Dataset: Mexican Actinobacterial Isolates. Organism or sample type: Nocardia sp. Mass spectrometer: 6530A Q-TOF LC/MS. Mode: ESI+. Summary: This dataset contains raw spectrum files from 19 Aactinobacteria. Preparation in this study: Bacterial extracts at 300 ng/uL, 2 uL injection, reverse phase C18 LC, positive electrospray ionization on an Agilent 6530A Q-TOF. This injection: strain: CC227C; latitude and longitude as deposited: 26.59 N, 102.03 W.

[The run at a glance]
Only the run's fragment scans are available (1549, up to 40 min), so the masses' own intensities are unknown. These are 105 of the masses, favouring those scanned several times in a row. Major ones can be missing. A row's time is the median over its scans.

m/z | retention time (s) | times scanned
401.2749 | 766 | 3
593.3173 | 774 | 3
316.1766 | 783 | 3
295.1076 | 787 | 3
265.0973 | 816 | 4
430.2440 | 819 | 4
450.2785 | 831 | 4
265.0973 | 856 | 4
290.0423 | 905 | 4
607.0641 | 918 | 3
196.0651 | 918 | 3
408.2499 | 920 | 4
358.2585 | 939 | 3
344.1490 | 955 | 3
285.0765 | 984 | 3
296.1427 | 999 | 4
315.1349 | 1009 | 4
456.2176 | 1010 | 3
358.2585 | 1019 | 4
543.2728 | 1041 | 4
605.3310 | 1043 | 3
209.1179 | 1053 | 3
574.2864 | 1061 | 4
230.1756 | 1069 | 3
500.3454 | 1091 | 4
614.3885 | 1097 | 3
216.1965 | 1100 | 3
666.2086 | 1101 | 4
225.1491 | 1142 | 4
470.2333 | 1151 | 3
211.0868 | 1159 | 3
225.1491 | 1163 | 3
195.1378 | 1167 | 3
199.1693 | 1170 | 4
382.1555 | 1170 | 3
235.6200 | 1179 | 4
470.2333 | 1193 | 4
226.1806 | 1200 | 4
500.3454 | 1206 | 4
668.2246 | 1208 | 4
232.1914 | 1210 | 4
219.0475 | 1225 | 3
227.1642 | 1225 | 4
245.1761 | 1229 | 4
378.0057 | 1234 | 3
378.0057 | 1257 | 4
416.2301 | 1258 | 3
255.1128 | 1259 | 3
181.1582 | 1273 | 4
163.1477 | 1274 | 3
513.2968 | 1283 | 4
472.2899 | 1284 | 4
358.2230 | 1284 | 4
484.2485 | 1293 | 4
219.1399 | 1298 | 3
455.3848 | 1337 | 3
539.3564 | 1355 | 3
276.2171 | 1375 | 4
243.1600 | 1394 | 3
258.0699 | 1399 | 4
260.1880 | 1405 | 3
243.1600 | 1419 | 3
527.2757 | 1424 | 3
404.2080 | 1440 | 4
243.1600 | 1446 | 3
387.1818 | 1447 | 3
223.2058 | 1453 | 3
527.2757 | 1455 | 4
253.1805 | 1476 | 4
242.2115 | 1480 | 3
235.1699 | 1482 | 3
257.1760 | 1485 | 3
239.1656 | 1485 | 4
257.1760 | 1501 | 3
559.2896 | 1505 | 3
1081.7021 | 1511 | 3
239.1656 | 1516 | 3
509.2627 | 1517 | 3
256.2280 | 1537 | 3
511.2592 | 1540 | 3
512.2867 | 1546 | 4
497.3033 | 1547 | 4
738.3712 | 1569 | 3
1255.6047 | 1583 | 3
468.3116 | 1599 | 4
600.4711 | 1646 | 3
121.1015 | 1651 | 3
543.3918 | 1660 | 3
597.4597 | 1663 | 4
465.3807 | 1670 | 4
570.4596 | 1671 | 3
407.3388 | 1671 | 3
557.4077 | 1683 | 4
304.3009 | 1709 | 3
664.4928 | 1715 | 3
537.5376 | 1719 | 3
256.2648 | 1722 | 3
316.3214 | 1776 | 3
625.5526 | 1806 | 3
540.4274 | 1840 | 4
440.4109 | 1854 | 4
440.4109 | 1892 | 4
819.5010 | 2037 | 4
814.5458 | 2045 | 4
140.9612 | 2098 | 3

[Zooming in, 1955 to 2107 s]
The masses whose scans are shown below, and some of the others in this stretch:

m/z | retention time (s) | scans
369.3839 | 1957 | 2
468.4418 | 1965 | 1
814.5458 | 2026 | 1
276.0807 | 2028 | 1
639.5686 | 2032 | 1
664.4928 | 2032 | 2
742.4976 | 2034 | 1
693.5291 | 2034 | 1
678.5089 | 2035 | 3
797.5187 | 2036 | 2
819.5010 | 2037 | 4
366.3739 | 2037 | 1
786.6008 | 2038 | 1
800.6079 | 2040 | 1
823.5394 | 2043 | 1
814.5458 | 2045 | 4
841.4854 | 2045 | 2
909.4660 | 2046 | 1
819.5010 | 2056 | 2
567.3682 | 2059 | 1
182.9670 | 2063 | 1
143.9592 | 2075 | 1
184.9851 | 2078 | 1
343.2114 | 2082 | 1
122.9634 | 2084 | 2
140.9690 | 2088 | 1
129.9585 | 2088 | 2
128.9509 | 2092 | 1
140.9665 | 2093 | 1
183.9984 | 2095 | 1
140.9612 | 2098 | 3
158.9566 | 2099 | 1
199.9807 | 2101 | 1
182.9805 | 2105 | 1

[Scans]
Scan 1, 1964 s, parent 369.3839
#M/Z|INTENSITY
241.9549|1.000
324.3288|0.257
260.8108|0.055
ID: Best ion formula, uncertain: C23H49N2O+. Much of the strong signal is not assigned to this ion.

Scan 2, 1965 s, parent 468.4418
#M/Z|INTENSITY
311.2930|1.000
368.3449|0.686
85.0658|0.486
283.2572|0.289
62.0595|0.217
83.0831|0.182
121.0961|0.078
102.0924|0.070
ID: Best ion formula, uncertain: C29H58NO3+. (p = 0.73).
Fragment ions:
  62.0595 C2H8NO+
  85.0658 C5H9O+
  102.0924 C5H12NO+
  311.2930 C20H39O2+ loss of C9H19NO
Candidates for C29H57NO3 [M+H]+, with the chance of each:
  CCCCCCCCCCCCCCCCCC(=O)OCCN1C(C)(C)CC(O)CC1(C)C: 0.18
  something else: 0.82

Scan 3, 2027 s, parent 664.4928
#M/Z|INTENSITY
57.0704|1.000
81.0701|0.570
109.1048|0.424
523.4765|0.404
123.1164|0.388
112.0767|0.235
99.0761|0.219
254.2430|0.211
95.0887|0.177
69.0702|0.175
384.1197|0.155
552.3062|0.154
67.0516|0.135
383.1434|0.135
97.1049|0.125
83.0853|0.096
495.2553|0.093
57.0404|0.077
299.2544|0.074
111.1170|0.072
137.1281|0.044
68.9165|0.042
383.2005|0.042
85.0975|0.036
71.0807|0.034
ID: phosphatidylethanolamine; PE 30:0; C35H70NO8P; [M+H]+.
Fragment ions:
  57.0704 C4H9+
  69.0702 C5H9+
  81.0701 C6H9+
  83.0853 C6H11+
  111.1170 C8H15+
  112.0767 C6H10NO+
  123.1164 C9H15+
  299.2544 C18H35O3+
  523.4765 C33H63O4+ loss of C2H8NO4P

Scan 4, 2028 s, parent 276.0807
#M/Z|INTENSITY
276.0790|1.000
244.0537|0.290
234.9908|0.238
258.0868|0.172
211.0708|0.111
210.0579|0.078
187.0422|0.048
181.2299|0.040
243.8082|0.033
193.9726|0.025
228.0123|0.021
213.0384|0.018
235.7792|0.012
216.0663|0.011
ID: Best ion formula, uncertain: C13H14N3O2S+. A better scan would help confirm this.

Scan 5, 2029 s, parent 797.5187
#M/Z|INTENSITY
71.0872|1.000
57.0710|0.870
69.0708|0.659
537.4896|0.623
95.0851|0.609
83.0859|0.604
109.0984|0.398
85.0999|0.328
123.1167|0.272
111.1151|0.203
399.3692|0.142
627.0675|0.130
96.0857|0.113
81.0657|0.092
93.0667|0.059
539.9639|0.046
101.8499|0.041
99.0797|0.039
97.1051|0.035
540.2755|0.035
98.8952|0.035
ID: Lipid PI 31:0 (C40H77O13P, [M+H]+); chains and positions are not fixed. (p = 0.94).
Fragment ions:
  57.0710 C4H9+
  69.0708 C5H9+
  71.0872 C5H11+
  83.0859 C6H11+
  85.0999 C6H13+
  95.0851 C7H11+
  111.1151 C8H15+
  123.1167 C9H15+
  537.4896 C34H65O4+

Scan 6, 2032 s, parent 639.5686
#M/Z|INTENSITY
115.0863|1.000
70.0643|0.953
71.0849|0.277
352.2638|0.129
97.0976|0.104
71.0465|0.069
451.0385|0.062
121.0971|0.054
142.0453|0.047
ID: C38H75N2O5+; most likely C38H74N2O5 as [M+H]+. No structure assigned. (p = 0.94). Class: Carboxylic acids and derivatives.
Fragment ions:
  70.0643 C4H8N+
  71.0849 C5H11+
  115.0863 C5H11N2O+
  121.0971 C4H13N2O2+
Candidates for C38H74N2O5 [M+H]+, with the chance of each:
  5-amino-2-(9-undecanoyloxydocosanoylamino)pentanoic acid, CCCCCCCCCCCCCC(CCCCCCCC(=O)NC(CCCN)C(=O)O)OC(=O)CCCCCCCCCC: 0.13
  CCCCCCCCCCCCCCCC(=O)OC(CCCCCCCCCCCCCC)CC(=O)NC(CCCN)C(=O)O: 0.06
  5-amino-2-(9-decanoyloxytricosanoylamino)pentanoic acid, CCCCCCCCCCCCCCC(CCCCCCCC(=O)NC(CCCN)C(=O)O)OC(=O)CCCCCCCCC: 0.05
  CCCCCCCCCCCCCC(=O)OC(CCCCCCCCCC)CCCCCCCC(=O)NC(CCCN)C(=O)O: 0.03
  something else: 0.73

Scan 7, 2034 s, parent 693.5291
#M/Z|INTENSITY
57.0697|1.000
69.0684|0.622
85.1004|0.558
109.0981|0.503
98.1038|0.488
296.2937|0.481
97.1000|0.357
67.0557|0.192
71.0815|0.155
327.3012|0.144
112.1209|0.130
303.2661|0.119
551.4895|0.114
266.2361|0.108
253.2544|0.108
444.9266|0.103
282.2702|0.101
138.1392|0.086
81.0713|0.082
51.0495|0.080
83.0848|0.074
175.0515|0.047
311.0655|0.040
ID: Low-mass fragments fit 97.1000 C7H13+, 85.1004 C6H13+, 83.0848 C6H11+, 81.0713 C6H9+, 69.0684 C5H9+, 67.0557 C5H7+, 57.0697 C4H9+. Formula: undetermined. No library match.

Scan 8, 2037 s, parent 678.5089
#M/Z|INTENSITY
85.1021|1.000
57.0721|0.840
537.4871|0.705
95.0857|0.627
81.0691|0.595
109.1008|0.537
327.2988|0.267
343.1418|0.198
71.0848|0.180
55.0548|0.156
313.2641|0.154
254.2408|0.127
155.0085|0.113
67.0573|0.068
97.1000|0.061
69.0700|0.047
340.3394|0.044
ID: Lipid: PE 31:0 (C36H72NO8P, [M+H]+).
Fragment ions:
  55.0548 C4H7+
  69.0700 C5H9+
  71.0848 C5H11+
  81.0691 C6H9+
  85.1021 C6H13+
  95.0857 C7H11+
  97.1000 C7H13+
  109.1008 C8H13+
  155.0085 C3H8O5P+
  537.4871 C34H65O4+ loss of C2H8NO4P

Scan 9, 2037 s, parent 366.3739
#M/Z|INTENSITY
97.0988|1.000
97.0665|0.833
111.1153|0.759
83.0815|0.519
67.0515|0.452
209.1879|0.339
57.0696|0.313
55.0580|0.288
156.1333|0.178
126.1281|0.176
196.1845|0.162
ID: Best ion formula, uncertain: C24H48NO+. Much of the strong signal is not assigned to this ion.

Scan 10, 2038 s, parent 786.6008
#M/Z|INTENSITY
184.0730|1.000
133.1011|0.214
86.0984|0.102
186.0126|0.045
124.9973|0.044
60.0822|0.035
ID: Level 3: PC 36:2 | C44H84NO8P | [M+H]+. Only the total of carbons and double bonds is known.
Fragment ions:
  133.1011 C10H13+
  184.0730 C5H15NO4P+

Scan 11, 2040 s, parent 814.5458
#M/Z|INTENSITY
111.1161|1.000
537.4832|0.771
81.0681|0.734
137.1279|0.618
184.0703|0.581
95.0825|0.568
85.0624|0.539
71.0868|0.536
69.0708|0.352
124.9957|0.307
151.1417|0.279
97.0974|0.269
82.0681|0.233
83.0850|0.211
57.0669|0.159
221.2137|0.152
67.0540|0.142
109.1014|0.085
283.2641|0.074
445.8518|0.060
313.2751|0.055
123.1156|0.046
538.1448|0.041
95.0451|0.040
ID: Best ion formula, uncertain: C40H81NO13P+. (p = 0.58).
Fragment ions:
  67.0540 C5H7+
  69.0708 C5H9+
  71.0868 C5H11+
  81.0681 C6H9+
  83.0850 C6H11+
  109.1014 C8H13+
  111.1161 C8H15+
  123.1156 C9H15+
  283.2641 C18H35O2+
  313.2751 C19H37O3+

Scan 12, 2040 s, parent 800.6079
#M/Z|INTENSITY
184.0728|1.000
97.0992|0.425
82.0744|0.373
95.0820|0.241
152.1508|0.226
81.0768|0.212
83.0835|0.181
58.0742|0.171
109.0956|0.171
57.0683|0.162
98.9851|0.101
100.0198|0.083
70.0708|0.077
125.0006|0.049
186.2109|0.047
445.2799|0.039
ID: Low-mass fragments fit 97.0992 C7H13+, 83.0835 C6H11+, 57.0683 C4H9+. Formula: undetermined. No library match.

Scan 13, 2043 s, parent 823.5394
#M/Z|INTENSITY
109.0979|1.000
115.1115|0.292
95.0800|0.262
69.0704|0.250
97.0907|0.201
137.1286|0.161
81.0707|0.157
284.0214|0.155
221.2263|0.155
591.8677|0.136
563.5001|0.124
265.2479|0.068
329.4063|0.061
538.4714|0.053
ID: Low-mass fragments fit 81.0707 C6H9+, 69.0704 C5H9+. Formula: undetermined. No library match.

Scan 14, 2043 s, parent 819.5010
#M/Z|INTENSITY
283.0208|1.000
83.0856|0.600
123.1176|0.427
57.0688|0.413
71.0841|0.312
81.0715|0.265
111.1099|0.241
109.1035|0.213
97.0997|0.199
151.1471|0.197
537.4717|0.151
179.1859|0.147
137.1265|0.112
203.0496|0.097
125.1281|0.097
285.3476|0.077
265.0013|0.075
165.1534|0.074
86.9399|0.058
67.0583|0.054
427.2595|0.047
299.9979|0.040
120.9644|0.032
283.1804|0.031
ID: This mass peaks at the same time as that of scan 5, and the two masses fit one molecule, C40H77O13P, as [M+H]+ there and [M+Na]+ here. Lipid PI 31:0 (C40H77O13P, [M+Na]+); chains and positions are not fixed. Another ion of the same compound would help confirm this. (p = 0.90).
Fragment ions:
  57.0688 C4H9+
  71.0841 C5H11+
  81.0715 C6H9+
  83.0856 C6H11+
  97.0997 C7H13+
  123.1176 C9H15+

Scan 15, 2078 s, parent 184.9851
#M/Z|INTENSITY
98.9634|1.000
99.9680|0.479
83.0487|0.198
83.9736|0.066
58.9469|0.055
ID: Reads as inorganic or metal-containing ion. A better scan would help confirm this. (p = 0.78)

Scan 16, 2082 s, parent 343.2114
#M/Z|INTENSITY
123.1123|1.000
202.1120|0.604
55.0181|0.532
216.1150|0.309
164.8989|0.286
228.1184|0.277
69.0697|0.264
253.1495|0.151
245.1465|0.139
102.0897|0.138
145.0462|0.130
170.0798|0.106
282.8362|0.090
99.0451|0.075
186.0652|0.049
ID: Low-mass fragments fit 69.0697 C5H9+, 55.0181 C3H3O+. Formula: undetermined. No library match.

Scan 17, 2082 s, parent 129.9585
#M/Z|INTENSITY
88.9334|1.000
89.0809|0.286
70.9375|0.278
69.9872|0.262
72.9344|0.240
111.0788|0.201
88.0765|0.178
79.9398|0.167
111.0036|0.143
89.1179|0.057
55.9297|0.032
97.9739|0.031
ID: Reads as inorganic or metal-containing ion. A better scan would help confirm this. (p = 0.73)

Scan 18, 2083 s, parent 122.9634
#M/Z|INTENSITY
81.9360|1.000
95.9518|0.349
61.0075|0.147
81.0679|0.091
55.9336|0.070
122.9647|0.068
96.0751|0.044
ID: Reads as inorganic or metal-containing ion. (p = 0.80)

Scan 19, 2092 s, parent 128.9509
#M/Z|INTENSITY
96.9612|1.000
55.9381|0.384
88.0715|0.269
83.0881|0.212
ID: C2H3Cl2O2+; most likely C2H2Cl2O2 as [M+H]+. No structure assigned.

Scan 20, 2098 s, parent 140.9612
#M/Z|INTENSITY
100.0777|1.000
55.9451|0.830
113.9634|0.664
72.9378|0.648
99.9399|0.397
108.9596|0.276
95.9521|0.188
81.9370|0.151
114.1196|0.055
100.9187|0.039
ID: Reads as inorganic or metal-containing ion. (p = 0.80)

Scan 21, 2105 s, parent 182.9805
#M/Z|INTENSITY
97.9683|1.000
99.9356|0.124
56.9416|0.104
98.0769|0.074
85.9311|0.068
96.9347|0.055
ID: Reads as inorganic or metal-containing ion. (p = 0.80)

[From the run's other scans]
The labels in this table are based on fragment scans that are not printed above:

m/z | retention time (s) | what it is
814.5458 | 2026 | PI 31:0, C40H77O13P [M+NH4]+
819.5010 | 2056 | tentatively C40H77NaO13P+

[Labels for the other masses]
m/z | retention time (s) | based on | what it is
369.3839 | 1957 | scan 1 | tentatively C23H49N2O+ (the spectrum may be mixed)
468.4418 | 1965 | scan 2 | tentatively C29H58NO3+
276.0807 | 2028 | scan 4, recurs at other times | tentatively C13H14N3O2S+ (perhaps background, or a peak's tail)
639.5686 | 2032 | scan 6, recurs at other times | probably C38H74N2O5 [M+H]+ (perhaps background, or a peak's tail)
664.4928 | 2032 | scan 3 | PE 30:0, C35H70NO8P [M+H]+
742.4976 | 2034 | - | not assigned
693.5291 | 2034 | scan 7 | not assigned
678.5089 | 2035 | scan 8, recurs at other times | PE 31:0, C36H72NO8P [M+H]+ (perhaps background, or a peak's tail)
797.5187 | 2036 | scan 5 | PI 31:0, C40H77O13P [M+H]+
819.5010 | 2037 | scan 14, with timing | probably [M+Na]+ of the molecule that gives 797.5187 (PI 31:0)
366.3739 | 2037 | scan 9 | tentatively C24H48NO+ (the spectrum may be mixed)
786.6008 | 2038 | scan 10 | PC 36:2, C44H84NO8P [M+H]+
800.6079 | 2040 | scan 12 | not assigned
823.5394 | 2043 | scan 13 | not assigned
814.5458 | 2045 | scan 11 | tentatively C40H81NO13P+
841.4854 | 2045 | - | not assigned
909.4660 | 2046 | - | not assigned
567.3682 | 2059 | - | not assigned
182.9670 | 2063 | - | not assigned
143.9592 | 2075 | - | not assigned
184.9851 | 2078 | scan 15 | probably an inorganic or metal-containing ion
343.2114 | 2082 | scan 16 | not assigned
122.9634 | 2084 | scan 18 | probably an inorganic or metal-containing ion
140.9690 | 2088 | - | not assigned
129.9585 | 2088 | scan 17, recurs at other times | probably an inorganic or metal-containing ion (perhaps background, or a peak's tail)
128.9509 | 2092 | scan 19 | probably C2H2Cl2O2 [M+H]+
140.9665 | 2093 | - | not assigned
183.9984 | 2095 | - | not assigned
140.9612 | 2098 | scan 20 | probably an inorganic or metal-containing ion
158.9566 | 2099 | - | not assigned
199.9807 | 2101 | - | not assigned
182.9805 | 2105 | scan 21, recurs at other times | probably an inorganic or metal-containing ion (perhaps background, or a peak's tail)

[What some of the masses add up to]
- At 2036 s, 2 masses probably come from one molecule, PI 31:0 (C40H77O13P): 797.5187 [M+H]+ and 819.5010 [M+Na]+.